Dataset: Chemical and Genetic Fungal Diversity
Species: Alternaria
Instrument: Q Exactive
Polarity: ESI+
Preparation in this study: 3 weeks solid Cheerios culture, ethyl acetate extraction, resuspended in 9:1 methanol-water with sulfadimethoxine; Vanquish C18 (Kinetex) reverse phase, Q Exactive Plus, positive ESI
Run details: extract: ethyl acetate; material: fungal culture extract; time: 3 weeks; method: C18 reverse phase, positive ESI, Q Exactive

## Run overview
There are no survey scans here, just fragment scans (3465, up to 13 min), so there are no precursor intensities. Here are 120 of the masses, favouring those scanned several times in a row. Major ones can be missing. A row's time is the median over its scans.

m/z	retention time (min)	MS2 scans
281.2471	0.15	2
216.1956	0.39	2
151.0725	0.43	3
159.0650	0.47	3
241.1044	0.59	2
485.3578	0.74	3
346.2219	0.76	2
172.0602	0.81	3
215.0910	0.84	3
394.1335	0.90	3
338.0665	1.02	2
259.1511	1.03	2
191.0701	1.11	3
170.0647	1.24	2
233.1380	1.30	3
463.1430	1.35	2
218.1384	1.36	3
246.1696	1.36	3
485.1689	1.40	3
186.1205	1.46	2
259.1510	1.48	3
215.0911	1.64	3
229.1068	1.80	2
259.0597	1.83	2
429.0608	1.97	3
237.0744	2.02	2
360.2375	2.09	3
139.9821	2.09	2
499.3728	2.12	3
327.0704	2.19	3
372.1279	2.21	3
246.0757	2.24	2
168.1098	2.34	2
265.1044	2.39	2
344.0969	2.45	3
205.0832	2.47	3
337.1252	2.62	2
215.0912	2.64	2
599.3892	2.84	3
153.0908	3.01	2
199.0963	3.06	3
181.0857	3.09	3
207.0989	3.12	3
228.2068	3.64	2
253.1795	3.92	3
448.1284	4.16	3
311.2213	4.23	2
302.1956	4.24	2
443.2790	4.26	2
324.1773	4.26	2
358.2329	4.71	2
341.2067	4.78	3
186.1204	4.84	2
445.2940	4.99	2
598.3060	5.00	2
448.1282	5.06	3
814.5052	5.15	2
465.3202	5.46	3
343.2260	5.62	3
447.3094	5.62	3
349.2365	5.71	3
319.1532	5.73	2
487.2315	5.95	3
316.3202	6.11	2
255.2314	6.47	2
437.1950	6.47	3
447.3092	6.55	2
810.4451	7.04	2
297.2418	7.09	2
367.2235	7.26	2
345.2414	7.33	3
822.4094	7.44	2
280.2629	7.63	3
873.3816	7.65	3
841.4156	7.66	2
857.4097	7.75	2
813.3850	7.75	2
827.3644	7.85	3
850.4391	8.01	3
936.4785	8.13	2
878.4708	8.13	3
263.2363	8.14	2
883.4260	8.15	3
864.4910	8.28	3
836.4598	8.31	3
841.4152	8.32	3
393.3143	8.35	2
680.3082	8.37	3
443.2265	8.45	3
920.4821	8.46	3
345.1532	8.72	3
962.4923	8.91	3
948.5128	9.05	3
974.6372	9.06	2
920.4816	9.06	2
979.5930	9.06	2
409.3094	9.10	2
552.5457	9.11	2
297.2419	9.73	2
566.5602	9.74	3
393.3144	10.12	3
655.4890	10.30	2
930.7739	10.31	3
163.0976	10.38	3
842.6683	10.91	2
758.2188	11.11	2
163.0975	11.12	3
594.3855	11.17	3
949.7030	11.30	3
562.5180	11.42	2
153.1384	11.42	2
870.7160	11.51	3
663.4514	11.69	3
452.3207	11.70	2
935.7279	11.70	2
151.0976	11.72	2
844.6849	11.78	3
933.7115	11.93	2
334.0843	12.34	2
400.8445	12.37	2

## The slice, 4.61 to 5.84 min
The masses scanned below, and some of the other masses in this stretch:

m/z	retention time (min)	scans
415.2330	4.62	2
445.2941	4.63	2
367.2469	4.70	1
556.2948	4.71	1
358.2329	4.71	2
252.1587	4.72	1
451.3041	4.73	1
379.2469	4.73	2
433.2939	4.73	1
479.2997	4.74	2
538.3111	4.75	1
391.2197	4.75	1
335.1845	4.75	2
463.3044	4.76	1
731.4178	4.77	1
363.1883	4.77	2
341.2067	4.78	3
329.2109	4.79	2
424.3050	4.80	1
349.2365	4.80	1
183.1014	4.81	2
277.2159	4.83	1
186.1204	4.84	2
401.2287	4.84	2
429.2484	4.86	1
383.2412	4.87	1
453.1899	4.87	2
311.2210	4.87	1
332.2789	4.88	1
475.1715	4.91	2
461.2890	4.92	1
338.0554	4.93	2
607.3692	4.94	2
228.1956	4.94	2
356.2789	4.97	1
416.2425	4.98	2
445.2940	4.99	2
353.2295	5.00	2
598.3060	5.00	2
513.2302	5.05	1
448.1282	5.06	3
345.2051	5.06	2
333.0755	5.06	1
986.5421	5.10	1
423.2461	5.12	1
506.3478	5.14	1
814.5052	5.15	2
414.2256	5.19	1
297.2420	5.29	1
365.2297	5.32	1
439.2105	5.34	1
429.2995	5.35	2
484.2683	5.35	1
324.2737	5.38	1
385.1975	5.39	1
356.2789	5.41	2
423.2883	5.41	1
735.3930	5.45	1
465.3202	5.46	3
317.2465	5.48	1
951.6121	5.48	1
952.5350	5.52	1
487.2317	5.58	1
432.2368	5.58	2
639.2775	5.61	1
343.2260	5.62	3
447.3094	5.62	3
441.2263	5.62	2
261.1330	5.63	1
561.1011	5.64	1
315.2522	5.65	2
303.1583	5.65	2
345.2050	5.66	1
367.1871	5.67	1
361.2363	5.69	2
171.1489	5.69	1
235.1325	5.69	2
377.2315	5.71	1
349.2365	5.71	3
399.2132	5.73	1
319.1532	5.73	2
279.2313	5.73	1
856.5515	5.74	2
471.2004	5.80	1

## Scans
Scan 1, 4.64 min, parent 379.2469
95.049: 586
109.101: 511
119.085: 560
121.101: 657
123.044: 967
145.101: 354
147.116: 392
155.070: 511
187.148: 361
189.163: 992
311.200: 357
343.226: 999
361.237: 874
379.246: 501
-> Ion formula C22H35O5+; adduct and structure open. Estimated probability 1.00.
Peaks: 379.246 C22H35O5+ (precursor) | 361.237 C22H33O4+ (loss of H2O) | 343.226 C22H31O3+ (loss of 2 H2O) | 311.200 C21H27O2+ | 189.163 C14H21+ | 187.148 C14H19+ | 155.070 C8H11O3+ | 147.116 C11H15+ | 145.101 C11H13+ | 123.044 C7H7O2+ | 119.085 C9H11+ | 109.101 C8H13+ | 95.049 C6H7O+

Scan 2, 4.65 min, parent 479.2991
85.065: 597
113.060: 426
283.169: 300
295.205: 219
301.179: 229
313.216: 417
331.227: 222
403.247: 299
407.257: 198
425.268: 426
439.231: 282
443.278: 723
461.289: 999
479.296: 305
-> Ion formula C27H43O7+; adduct and structure open. Estimated probability 1.00. Class: Steroids and steroid derivatives.
Peaks: 479.296 C27H43O7+ (precursor) | 461.289 C27H41O6+ (loss of H2O) | 443.278 C27H39O5+ (loss of 2 H2O) | 425.268 C27H37O4+ (loss of 3 H2O) | 407.257 C27H35O3+ | 403.247 C24H35O5+ (loss of C3H8O2) | 331.227 C21H31O3+ | 313.216 C21H29O2+ | 301.179 C19H25O3+ | 113.060 C6H9O2+ | 85.065 C5H9O+

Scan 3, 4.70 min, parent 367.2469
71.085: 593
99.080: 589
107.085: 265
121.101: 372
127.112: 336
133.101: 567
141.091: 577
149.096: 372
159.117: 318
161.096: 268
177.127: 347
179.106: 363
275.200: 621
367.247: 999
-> Ion formula C21H35O5+; adduct and structure open. Estimated probability 1.00.
Peaks: 367.247 C21H35O5+ (precursor) | 275.200 C18H27O2+ (loss of C3H8O3) | 179.106 C11H15O2+ | 177.127 C12H17O+ | 161.096 C11H13O+ | 159.117 C12H15+ | 149.096 C10H13O+ | 141.091 C8H13O2+ | 133.101 C10H13+ | 127.112 C8H15O+ | 107.085 C8H11+ | 99.080 C6H11O+ | 71.085 C5H11+

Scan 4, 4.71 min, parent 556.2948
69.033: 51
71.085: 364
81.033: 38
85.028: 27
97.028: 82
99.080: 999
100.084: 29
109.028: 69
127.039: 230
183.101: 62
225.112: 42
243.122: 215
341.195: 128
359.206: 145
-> Likely formula C24H42O13 ([M+NH4]+, ion C24H46NO13+). Estimated probability 1.00. Class: Saccharolipids.
Peaks: 359.206 C18H31O7+ | 243.122 C12H19O5+ | 225.112 C12H17O4+ | 183.101 C10H15O3+ | 127.039 C6H7O3+ | 109.028 C6H5O2+ | 99.080 C6H11O+ | 97.028 C5H5O2+ | 71.085 C5H11+ | 69.033 C4H5O+
Candidates for C24H42O13 [M+NH4]+, with the chance of each: 8% CCC(C)CC(=O)OC1C(CO)OC(OC2(CO)OC(CO)C(O)C2O)C(OC(=O)CC(C)CC)C1O | 4% CCCCCC(=O)OC1C(O)OC(COC2OC(CO)C(OC(=O)CCCCC)C(O)C2O)C(O)C1O | 4% CCCCCC(=O)OCC1OC(OC2OC(COC(=O)CCCCC)C(O)C(O)C2O)C(O)C(O)C1O | 3% CCCCCC(=O)OC1C(O)C(O)OC(COC2OC(CO)C(O)C(OC(=O)CCCCC)C2O)C1O | 81% other

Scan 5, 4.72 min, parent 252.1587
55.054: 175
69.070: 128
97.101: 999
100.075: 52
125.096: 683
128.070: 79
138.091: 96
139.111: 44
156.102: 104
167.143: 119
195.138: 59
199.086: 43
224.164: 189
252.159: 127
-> Ion formula C14H22NO3+; adduct and structure open. Estimated probability 0.99.
Peaks: 252.159 C14H22NO3+ (precursor) | 224.164 C13H22NO2+ (loss of CO) | 195.138 C12H19O2+ (loss of C2H3NO) | 167.143 C11H19O+ (loss of C3H3NO2) | 156.102 C8H14NO2+ (loss of C6H8O) | 139.111 C9H15O+ | 138.091 C8H12NO+ | 128.070 C6H10NO2+ | 125.096 C8H13O+ | 100.075 C5H10NO+ | 97.101 C7H13+ | 69.070 C5H9+ | 55.054 C4H7+

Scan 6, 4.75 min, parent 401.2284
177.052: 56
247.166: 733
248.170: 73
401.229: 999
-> Likely formula C22H34O5 ([M+Na]+, ion C22H34NaO5+). Estimated probability 1.00. Class: Prenol lipids.
Peaks: 401.229 C22H34NaO5+ (precursor) | 247.166 C14H24NaO2+ | 177.052 C8H10NaO3+
Candidates for C22H34O5 [M+Na]+, with the chance of each: 9% Tricycloalternarene 7b, COC1CCC2=C(CC3C(C(C)CCC(O)C(C)(C)O)=CCC3(C)O2)C1=O | 7% Tricycloalternarene 7a, COC1CCC(=O)C2=C1OC1(C)CC=C(C(C)CCC(O)C(C)(C)O)C1C2 | 84% other

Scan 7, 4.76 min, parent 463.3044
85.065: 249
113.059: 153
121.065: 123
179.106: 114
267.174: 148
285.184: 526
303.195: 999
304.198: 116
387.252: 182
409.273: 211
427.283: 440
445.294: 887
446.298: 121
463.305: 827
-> Ion formula C27H43O6+; adduct and structure open. Estimated probability 1.00.
Peaks: 463.305 C27H43O6+ (precursor) | 445.294 C27H41O5+ (loss of H2O) | 427.283 C27H39O4+ (loss of 2 H2O) | 409.273 C27H37O3+ (loss of 3 H2O) | 387.252 C24H35O4+ (loss of C3H8O2) | 303.195 C19H27O3+ | 285.184 C19H25O2+ | 179.106 C11H15O2+ | 121.065 C8H9O+ | 113.059 C6H9O2+ | 85.065 C5H9O+

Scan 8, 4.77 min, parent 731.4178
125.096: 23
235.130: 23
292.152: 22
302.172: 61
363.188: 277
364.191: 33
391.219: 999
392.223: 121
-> Best ion formula, uncertain: C36H60N4NaO10+. Another ion of the same compound would help confirm this. Estimated probability 0.58.
Peaks: 302.172 C16H25NNaO3+

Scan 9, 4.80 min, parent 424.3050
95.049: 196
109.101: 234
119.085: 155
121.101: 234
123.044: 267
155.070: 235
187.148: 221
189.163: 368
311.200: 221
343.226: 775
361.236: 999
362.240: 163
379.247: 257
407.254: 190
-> Likely formula C24H38O5 ([M+NH4]+, ion C24H42NO5+). Estimated probability 0.96.
Peaks: 379.247 C22H35O5+ (loss of C2H7N) | 361.236 C22H33O4+ | 343.226 C22H31O3+ | 311.200 C21H27O2+ | 189.163 C14H21+ | 187.148 C14H19+ | 155.070 C8H11O3+ | 123.044 C7H7O2+ | 119.085 C9H11+ | 109.101 C8H13+ | 95.049 C6H7O+

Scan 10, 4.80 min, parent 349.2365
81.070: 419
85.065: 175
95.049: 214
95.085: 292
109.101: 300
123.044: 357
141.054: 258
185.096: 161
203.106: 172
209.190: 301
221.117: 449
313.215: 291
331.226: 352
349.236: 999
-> Ion formula C21H33O4+; adduct and structure open. Estimated probability 1.00. Class: Prenol lipids.
Peaks: 349.236 C21H33O4+ (precursor) | 331.226 C21H31O3+ (loss of H2O) | 313.215 C21H29O2+ (loss of 2 H2O) | 221.117 C13H17O3+ | 209.190 C14H25O+ | 203.106 C13H15O2+ | 185.096 C13H13O+ | 141.054 C7H9O3+ | 123.044 C7H7O2+ | 109.101 C8H13+ | 95.085 C7H11+ | 95.049 C6H7O+ | 85.065 C5H9O+ | 81.070 C6H9+

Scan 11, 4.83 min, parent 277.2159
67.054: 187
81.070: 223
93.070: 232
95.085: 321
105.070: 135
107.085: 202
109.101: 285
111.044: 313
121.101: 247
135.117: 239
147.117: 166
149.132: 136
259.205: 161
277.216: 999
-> Ion formula C18H29O2+; adduct and structure open. Estimated probability 1.00.
Peaks: 277.216 C18H29O2+ (precursor) | 259.205 C18H27O+ (loss of H2O) | 149.132 C11H17+ | 147.117 C11H15+ | 135.117 C10H15+ | 111.044 C6H7O2+ | 109.101 C8H13+ | 107.085 C8H11+ | 105.070 C8H9+ | 95.085 C7H11+ | 93.070 C7H9+ | 81.070 C6H9+ | 67.054 C5H7+

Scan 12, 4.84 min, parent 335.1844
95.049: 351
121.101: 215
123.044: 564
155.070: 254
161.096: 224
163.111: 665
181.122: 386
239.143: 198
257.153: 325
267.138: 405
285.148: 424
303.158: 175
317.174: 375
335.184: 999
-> Ion formula C19H27O5+; adduct and structure open. Estimated probability 1.00.
Peaks: 335.184 C19H27O5+ (precursor) | 317.174 C19H25O4+ (loss of H2O) | 303.158 C18H23O4+ (loss of CH4O) | 285.148 C18H21O3+ | 267.138 C18H19O2+ | 257.153 C17H21O2+ (loss of C2H6O3) | 239.143 C17H19O+ | 181.122 C11H17O2+ | 163.111 C11H15O+ | 161.096 C11H13O+ | 155.070 C8H11O3+ | 123.044 C7H7O2+ | 95.049 C6H7O+

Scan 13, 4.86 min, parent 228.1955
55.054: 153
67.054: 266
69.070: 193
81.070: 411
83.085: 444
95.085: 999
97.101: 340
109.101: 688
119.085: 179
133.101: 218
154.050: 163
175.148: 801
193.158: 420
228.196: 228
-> Ion formula C13H26NO2+; adduct and structure open. Estimated probability 1.00.
Peaks: 228.196 C13H26NO2+ (precursor) | 193.158 C13H21O+ (loss of H2O + NH3) | 175.148 C13H19+ (loss of 2 H2O + NH3) | 133.101 C10H13+ | 119.085 C9H11+ | 109.101 C8H13+ | 97.101 C7H13+ | 95.085 C7H11+ | 83.085 C6H11+ | 81.070 C6H9+ | 69.070 C5H9+ | 67.054 C5H7+ | 55.054 C4H7+

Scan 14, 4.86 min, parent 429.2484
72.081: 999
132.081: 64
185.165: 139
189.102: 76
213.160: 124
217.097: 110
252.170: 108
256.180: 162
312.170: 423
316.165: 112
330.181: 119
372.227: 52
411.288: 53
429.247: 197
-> Likely formula C23H32N4O4 ([M+H]+, ion C23H33N4O4+). Estimated probability 0.79. Class: Carboxylic acids and derivatives.
Peaks: 429.247 C23H33N4O4+ (precursor) | 372.227 C21H30N3O3+ (loss of C2H3NO) | 330.181 C18H24N3O3+ (loss of C5H9NO) | 316.165 C17H22N3O3+ | 312.170 C18H22N3O2+ | 256.180 C16H22N3+ | 252.170 C13H22N3O2+ | 217.097 C12H13N2O2+ | 213.160 C11H21N2O2+ | 189.102 C11H13N2O+ | 185.165 C10H21N2O+ | 132.081 C9H10N+ | 72.081 C4H10N+
Candidates for C23H32N4O4 [M+H]+, with the chance of each: 10% CCC1C(=O)NC(CC(C)C)C(=O)N(C)C(=Cc2ccccc2)C(=O)NCC(=O)N1C (in silico) | 90% other

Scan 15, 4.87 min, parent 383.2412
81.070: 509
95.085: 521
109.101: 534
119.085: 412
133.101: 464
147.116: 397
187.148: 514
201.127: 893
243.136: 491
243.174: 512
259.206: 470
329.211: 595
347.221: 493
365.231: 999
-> Likely formula C21H34O6 ([M+H]+, ion C21H35O6+). Estimated probability 0.94.
Peaks: 365.231 C21H33O5+ (loss of H2O) | 347.221 C21H31O4+ (loss of 2 H2O) | 329.211 C21H29O3+ (loss of 3 H2O) | 259.206 C18H27O+ | 201.127 C14H17O+ | 187.148 C14H19+ | 147.116 C11H15+ | 133.101 C10H13+ | 119.085 C9H11+ | 109.101 C8H13+ | 95.085 C7H11+ | 81.070 C6H9+

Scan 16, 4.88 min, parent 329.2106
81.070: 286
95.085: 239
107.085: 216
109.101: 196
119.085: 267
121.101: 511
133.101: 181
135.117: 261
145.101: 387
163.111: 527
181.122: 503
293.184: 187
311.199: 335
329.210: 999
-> Ion formula C21H29O3+; adduct and structure open. Estimated probability 1.00.
Peaks: 329.210 C21H29O3+ (precursor) | 311.199 C21H27O2+ (loss of H2O) | 181.122 C11H17O2+ | 163.111 C11H15O+ | 145.101 C11H13+ | 135.117 C10H15+ | 133.101 C10H13+ | 119.085 C9H11+ | 109.101 C8H13+ | 107.085 C8H11+ | 95.085 C7H11+ | 81.070 C6H9+

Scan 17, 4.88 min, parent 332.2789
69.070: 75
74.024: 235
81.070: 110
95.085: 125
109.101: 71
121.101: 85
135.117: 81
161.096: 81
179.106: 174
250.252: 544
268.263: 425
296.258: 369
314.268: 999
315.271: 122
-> Likely formula C18H37NO4 ([M+H]+, ion C18H38NO4+). Estimated probability 0.99. Class: Fatty Acyls.
Peaks: 314.268 C18H36NO3+ (loss of H2O) | 296.258 C18H34NO2+ (loss of 2 H2O) | 268.263 C17H34NO+ (loss of CH2O2 + H2O) | 250.252 C17H32N+ | 179.106 C11H15O2+ | 161.096 C11H13O+ | 135.117 C10H15+ | 109.101 C8H13+ | 95.085 C7H11+ | 81.070 C6H9+ | 74.024 C2H4NO2+ | 69.070 C5H9+
Candidates for C18H37NO4 [M+H]+, with the chance of each: 10% Simplifungin, CCCCCCC(O)CCCCCCCCC(O)C(N)C(=O)O | 3% CCCCCCCCCCCCCC(O)CC(O)C(N)C(=O)O (in silico) | 87% other

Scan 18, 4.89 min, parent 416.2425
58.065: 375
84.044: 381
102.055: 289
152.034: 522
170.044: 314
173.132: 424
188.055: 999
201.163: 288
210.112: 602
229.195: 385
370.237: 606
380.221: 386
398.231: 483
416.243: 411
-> Likely formula C24H33NO5 ([M+H]+, ion C24H34NO5+). Estimated probability 0.99.
Peaks: 416.243 C24H34NO5+ (precursor) | 398.231 C24H32NO4+ (loss of H2O) | 380.221 C24H30NO3+ (loss of 2 H2O) | 370.237 C23H32NO3+ (loss of CH2O2) | 229.195 C17H25+ | 210.112 C11H16NO3+ | 201.163 C15H21+ | 188.055 C7H10NO5+ | 173.132 C13H17+ | 170.044 C7H8NO4+ | 152.034 C7H6NO3+ | 102.055 C4H8NO2+ | 84.044 C4H6NO+ | 58.065 C3H8N+

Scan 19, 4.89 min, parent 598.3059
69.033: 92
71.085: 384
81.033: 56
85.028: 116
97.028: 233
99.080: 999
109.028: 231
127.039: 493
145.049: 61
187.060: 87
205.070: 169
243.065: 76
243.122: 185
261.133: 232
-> Likely formula C26H44O14 ([M+NH4]+, ion C26H48NO14+). Estimated probability 0.98. Class: Saccharolipids.
Peaks: 261.133 C12H21O6+ | 243.122 C12H19O5+ | 243.065 C14H11O4+ | 205.070 C8H13O6+ | 187.060 C8H11O5+ | 145.049 C6H9O4+ | 127.039 C6H7O3+ | 109.028 C6H5O2+ | 99.080 C6H11O+ | 97.028 C5H5O2+ | 85.028 C4H5O2+ | 81.033 C5H5O+ | 71.085 C5H11+ | 69.033 C4H5O+

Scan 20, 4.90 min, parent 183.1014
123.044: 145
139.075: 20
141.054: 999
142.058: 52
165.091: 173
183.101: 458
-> Ion formula C10H15O3+; adduct and structure open. Estimated probability 1.00.
Peaks: 183.101 C10H15O3+ (precursor) | 165.091 C10H13O2+ (loss of H2O) | 141.054 C7H9O3+ (loss of C3H6) | 123.044 C7H7O2+ (loss of C3H8O)

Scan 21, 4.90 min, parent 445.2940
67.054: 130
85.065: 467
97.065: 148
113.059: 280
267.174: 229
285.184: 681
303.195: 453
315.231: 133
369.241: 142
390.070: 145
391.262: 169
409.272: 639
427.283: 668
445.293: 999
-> Ion formula C27H41O5+; adduct and structure open. Estimated probability 1.00. Class: Steroids and steroid derivatives.
Peaks: 445.293 C27H41O5+ (precursor) | 427.283 C27H39O4+ (loss of H2O) | 409.272 C27H37O3+ (loss of 2 H2O) | 391.262 C27H35O2+ (loss of 3 H2O) | 369.241 C24H33O3+ (loss of C3H8O2) | 315.231 C21H31O2+ | 303.195 C19H27O3+ | 285.184 C19H25O2+ | 267.174 C19H23O+ | 113.059 C6H9O2+ | 97.065 C6H9O+ | 85.065 C5H9O+ | 67.054 C5H7+

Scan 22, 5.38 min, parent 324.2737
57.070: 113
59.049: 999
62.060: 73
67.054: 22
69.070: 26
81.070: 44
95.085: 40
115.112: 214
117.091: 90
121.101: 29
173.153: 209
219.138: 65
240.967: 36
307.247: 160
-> Likely formula C16H34O5 ([M+NH4]+, ion C16H38NO5+). Estimated probability 0.95. Class: Organooxygen compounds.
Peaks: 307.247 C16H35O5+ (loss of NH3) | 173.153 C10H21O2+ | 117.091 C6H13O2+ | 115.112 C7H15O+ | 81.070 C6H9+ | 59.049 C3H7O+ | 57.070 C4H9+

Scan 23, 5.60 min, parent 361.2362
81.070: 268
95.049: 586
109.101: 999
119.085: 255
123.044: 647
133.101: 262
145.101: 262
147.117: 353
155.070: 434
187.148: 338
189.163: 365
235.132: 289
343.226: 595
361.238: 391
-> Ion formula C22H33O4+; adduct and structure open. Estimated probability 1.00. Class: Prenol lipids.
Peaks: 361.238 C22H33O4+ (precursor) | 343.226 C22H31O3+ (loss of H2O) | 235.132 C14H19O3+ | 189.163 C14H21+ | 187.148 C14H19+ | 155.070 C8H11O3+ | 147.117 C11H15+ | 145.101 C11H13+ | 133.101 C10H13+ | 123.044 C7H7O2+ | 119.085 C9H11+ | 109.101 C8H13+ | 95.049 C6H7O+ | 81.070 C6H9+

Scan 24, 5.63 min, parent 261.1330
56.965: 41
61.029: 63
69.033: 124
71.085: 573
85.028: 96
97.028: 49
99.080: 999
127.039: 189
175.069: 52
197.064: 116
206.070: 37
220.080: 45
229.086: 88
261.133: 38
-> Ion formula C12H21O6+; adduct and structure open. Estimated probability 1.00.
Peaks: 261.133 C12H21O6+ (precursor) | 127.039 C6H7O3+ | 99.080 C6H11O+ | 97.028 C5H5O2+ | 85.028 C4H5O2+ | 71.085 C5H11+ | 69.033 C4H5O+ | 61.029 C2H5O2+

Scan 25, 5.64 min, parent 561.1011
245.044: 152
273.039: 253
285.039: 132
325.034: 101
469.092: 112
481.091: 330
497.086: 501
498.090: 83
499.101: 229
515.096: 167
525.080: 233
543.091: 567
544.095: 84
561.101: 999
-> Ion formula C29H21O12+; adduct and structure open. Estimated probability 0.99.
Peaks: 561.101 C29H21O12+ (precursor) | 543.091 C29H19O11+ (loss of H2O) | 525.080 C29H17O10+ (loss of 2 H2O) | 515.096 C28H19O10+ (loss of CH2O2) | 499.101 C28H19O9+ (loss of CH2O3) | 497.086 C28H17O9+ (loss of CH2O2 + H2O) | 481.091 C28H17O8+ (loss of CH4O4) | 469.092 C27H17O8+ (loss of C2H4O4) | 325.034 C17H9O7+ | 285.039 C15H9O6+ | 273.039 C14H9O6+ | 245.044 C13H9O5+

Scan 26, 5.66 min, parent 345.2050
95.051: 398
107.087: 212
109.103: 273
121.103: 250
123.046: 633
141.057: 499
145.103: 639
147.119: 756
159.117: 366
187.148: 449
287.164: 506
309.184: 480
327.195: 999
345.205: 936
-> Ion formula C21H29O4+; adduct and structure open. Estimated probability 1.00.
Peaks: 345.205 C21H29O4+ (precursor) | 327.195 C21H27O3+ (loss of H2O) | 309.184 C21H25O2+ (loss of 2 H2O) | 287.164 C18H23O3+ (loss of C3H6O) | 187.148 C14H19+ | 159.117 C12H15+

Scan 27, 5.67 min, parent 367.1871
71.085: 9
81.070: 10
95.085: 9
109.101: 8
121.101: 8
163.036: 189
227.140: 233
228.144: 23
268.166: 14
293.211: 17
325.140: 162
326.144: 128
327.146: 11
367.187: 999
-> Likely formula C21H28O4 ([M+Na]+, ion C21H28NaO4+). Estimated probability 0.98.
Peaks: 367.187 C21H28NaO4+ (precursor) | 325.140 C18H22NaO4+ (loss of C3H6) | 227.140 C14H20NaO+ | 163.036 C7H8NaO3+ | 81.070 C6H9+
Candidates for C21H28O4 [M+Na]+, with the chance of each: 14% CC1CC(=O)C2=C(O1)OC1(C)CCC3C(C)(C)C=CC(=O)C3(C)C1C2 | 5% CC1CC2=C(CC3C(C)(CCC4C(C)(C)C=CC(=O)C43C)O2)C(=O)O1 | 4% CC(C=O)=CCCC(C)C1=CCC2(C)OC3=C(CC12)C(=O)CCC3O | 77% other

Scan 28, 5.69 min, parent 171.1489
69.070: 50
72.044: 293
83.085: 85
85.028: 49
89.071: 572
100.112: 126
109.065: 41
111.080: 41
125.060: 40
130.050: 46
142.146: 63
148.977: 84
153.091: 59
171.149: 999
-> Likely formula C9H18N2O ([M+H]+, ion C9H19N2O+). Estimated probability 0.98.
Peaks: 171.149 C9H19N2O+ (precursor) | 111.080 C7H11O+ (loss of C2H8N2) | 100.112 C6H14N+ (loss of C3H5NO) | 89.071 C3H9N2O+ (loss of C6H10) | 83.085 C6H11+ (loss of C3H8N2O) | 72.044 C3H6NO+ (loss of C6H13N) | 69.070 C5H9+

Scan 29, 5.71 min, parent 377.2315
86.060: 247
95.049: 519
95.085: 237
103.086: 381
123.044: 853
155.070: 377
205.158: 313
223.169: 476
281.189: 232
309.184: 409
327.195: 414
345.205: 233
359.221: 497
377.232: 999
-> Ion formula C22H33O5+; adduct and structure open. Estimated probability 1.00. Class: Prenol lipids.
Peaks: 377.232 C22H33O5+ (precursor) | 359.221 C22H31O4+ (loss of H2O) | 345.205 C21H29O4+ (loss of CH4O) | 327.195 C21H27O3+ | 309.184 C21H25O2+ | 281.189 C20H25O+ | 223.169 C14H23O2+ | 205.158 C14H21O+ | 155.070 C8H11O3+ | 123.044 C7H7O2+ | 95.085 C7H11+ | 95.049 C6H7O+

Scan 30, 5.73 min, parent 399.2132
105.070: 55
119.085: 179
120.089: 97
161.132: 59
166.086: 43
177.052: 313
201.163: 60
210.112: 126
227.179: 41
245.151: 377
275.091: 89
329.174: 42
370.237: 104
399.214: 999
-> Likely formula C22H32O5 ([M+Na]+, ion C22H32NaO5+). Estimated probability 0.90.
Peaks: 399.214 C22H32NaO5+ (precursor) | 329.174 C20H25O4+ | 245.151 C14H22NaO2+ | 227.179 C17H23+ | 201.163 C15H21+ | 177.052 C8H10NaO3+ | 161.132 C12H17+ | 119.085 C9H11+ | 105.070 C8H9+

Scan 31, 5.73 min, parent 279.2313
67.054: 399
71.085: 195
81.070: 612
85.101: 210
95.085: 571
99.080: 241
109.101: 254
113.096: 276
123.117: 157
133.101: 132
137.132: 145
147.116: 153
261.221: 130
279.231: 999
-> Ion formula C18H31O2+; adduct and structure open. Estimated probability 1.00. Class: Fatty Acyls.
Peaks: 279.231 C18H31O2+ (precursor) | 261.221 C18H29O+ (loss of H2O) | 147.116 C11H15+ | 137.132 C10H17+ | 133.101 C10H13+ | 123.117 C9H15+ | 113.096 C7H13O+ | 109.101 C8H13+ | 99.080 C6H11O+ | 95.085 C7H11+ | 85.101 C6H13+ | 81.070 C6H9+ | 71.085 C5H11+ | 67.054 C5H7+

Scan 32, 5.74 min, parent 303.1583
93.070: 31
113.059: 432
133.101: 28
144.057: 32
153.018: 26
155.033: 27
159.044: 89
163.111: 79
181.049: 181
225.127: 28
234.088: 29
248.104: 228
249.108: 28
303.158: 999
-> Ion formula C18H23O4+; adduct and structure open. Estimated probability 0.98.
Peaks: 303.158 C18H23O4+ (precursor) | 248.104 C14H16O4+• | 225.127 C16H17O+ (loss of C2H6O3) | 181.049 C9H9O4+ | 163.111 C11H15O+ | 159.044 C10H7O2+ | 155.033 C7H7O4+ | 153.018 C7H5O4+ | 133.101 C10H13+ | 113.059 C6H9O2+ | 93.070 C7H9+

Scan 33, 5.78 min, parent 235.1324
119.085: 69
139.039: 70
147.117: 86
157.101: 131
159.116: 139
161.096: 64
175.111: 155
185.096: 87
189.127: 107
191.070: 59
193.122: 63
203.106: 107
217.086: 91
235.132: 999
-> Ion formula C14H19O3+; adduct and structure open. Estimated probability 1.00. Class: Pyrans.
Peaks: 235.132 C14H19O3+ (precursor) | 203.106 C13H15O2+ (loss of CH4O) | 193.122 C12H17O2+ (loss of C2H2O) | 191.070 C11H11O3+ (loss of C3H8) | 189.127 C13H17O+ (loss of CH2O2) | 185.096 C13H13O+ | 175.111 C12H15O+ (loss of C2H4O2) | 161.096 C11H13O+ (loss of C3H6O2) | 159.116 C12H15+ (loss of C2H4O3) | 157.101 C12H13+ (loss of C2H6O3) | 147.117 C11H15+ (loss of C3H4O3) | 139.039 C7H7O3+ (loss of C7H12) | 119.085 C9H11+

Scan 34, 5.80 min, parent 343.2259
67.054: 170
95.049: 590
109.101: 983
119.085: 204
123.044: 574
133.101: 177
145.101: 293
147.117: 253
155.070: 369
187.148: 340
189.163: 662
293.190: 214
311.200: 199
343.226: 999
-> Ion formula C22H31O3+; adduct and structure open. Estimated probability 1.00.
Peaks: 343.226 C22H31O3+ (precursor) | 311.200 C21H27O2+ (loss of CH4O) | 293.190 C21H25O+ | 189.163 C14H21+ | 187.148 C14H19+ | 155.070 C8H11O3+ | 147.117 C11H15+ | 145.101 C11H13+ | 133.101 C10H13+ | 123.044 C7H7O2+ | 119.085 C9H11+ | 109.101 C8H13+ | 95.049 C6H7O+ | 67.054 C5H7+

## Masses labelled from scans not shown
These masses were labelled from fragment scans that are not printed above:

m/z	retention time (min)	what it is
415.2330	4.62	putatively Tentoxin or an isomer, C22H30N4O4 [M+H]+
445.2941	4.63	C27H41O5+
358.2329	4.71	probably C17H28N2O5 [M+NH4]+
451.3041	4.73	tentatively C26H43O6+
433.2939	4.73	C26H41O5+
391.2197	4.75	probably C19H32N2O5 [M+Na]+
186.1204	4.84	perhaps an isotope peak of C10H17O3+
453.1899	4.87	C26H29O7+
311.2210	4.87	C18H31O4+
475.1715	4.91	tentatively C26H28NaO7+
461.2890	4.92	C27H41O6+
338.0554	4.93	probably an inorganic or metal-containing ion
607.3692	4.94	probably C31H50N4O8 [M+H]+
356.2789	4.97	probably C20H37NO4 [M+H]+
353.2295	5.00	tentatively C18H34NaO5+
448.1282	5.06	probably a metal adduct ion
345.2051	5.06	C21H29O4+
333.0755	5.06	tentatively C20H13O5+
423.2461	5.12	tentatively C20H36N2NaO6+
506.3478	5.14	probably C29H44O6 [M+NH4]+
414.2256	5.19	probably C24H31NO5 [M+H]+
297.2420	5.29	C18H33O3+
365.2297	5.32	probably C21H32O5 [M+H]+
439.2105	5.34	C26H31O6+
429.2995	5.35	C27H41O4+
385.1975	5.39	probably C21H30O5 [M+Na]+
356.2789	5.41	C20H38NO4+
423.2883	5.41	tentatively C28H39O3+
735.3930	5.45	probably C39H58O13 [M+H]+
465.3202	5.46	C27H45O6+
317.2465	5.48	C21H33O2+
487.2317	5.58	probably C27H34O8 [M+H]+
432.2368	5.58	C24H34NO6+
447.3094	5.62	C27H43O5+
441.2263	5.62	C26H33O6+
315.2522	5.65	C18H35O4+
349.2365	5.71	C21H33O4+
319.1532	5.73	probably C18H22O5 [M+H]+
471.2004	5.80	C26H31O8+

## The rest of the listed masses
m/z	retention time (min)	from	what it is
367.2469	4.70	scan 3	C21H35O5+
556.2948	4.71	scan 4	probably C24H42O13 [M+NH4]+
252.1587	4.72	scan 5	C14H22NO3+
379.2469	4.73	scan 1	C22H35O5+
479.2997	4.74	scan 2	C27H43O7+
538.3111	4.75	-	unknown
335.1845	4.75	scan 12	C19H27O5+
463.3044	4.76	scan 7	C27H43O6+
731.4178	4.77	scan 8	tentatively C36H60N4NaO10+
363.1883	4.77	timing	probably [M+Na]+ of the molecule that gives 358.2329 (C17H28N2O5)
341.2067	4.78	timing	probably [M+H]+ of the molecule that gives 358.2329 (C17H28N2O5)
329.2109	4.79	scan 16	C21H29O3+
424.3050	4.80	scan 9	probably C24H38O5 [M+NH4]+
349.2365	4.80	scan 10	C21H33O4+
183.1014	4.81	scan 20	C10H15O3+
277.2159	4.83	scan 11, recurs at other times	C18H29O2+ (perhaps background, or a peak's tail)
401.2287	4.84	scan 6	probably C22H34O5 [M+Na]+
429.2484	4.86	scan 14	probably C23H32N4O4 [M+H]+
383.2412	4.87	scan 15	probably C21H34O6 [M+H]+
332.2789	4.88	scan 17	probably C18H37NO4 [M+H]+
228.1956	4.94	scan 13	C13H26NO2+
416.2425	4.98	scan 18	probably C24H33NO5 [M+H]+
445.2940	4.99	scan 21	C27H41O5+
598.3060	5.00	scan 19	probably C26H44O14 [M+NH4]+
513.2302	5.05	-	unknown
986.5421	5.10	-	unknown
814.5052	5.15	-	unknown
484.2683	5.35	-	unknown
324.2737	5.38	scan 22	probably C16H34O5 [M+NH4]+
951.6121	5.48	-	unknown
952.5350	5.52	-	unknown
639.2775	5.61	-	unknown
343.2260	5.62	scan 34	C22H31O3+
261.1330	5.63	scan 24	C12H21O6+
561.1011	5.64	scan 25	C29H21O12+
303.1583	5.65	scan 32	C18H23O4+
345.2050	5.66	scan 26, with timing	probably [M+H]+ of the molecule that gives 367.1871 (C21H28O4)
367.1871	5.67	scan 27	probably C21H28O4 [M+Na]+
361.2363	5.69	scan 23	C22H33O4+
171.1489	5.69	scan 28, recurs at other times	probably C9H18N2O [M+H]+ (perhaps background, or a peak's tail)
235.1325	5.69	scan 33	C14H19O3+
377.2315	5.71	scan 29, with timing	probably [M+H]+ of the molecule that gives 399.2132 (C22H32O5)
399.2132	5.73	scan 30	probably C22H32O5 [M+Na]+
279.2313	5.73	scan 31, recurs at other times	C18H31O2+ (perhaps background, or a peak's tail)
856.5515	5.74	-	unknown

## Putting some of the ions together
- At 4.71 min, 3 masses probably come from one molecule, C17H28N2O5: 358.2329 [M+NH4]+, 341.2067 [M+H]+ and 363.1883 [M+Na]+.
- At 5.67 min, 2 masses probably come from one molecule, C21H28O4: 367.1871 [M+Na]+ and 345.2050 [M+H]+.
- At 5.73 min, 2 masses probably come from one molecule, C22H32O5: 399.2132 [M+Na]+ and 377.2315 [M+H]+.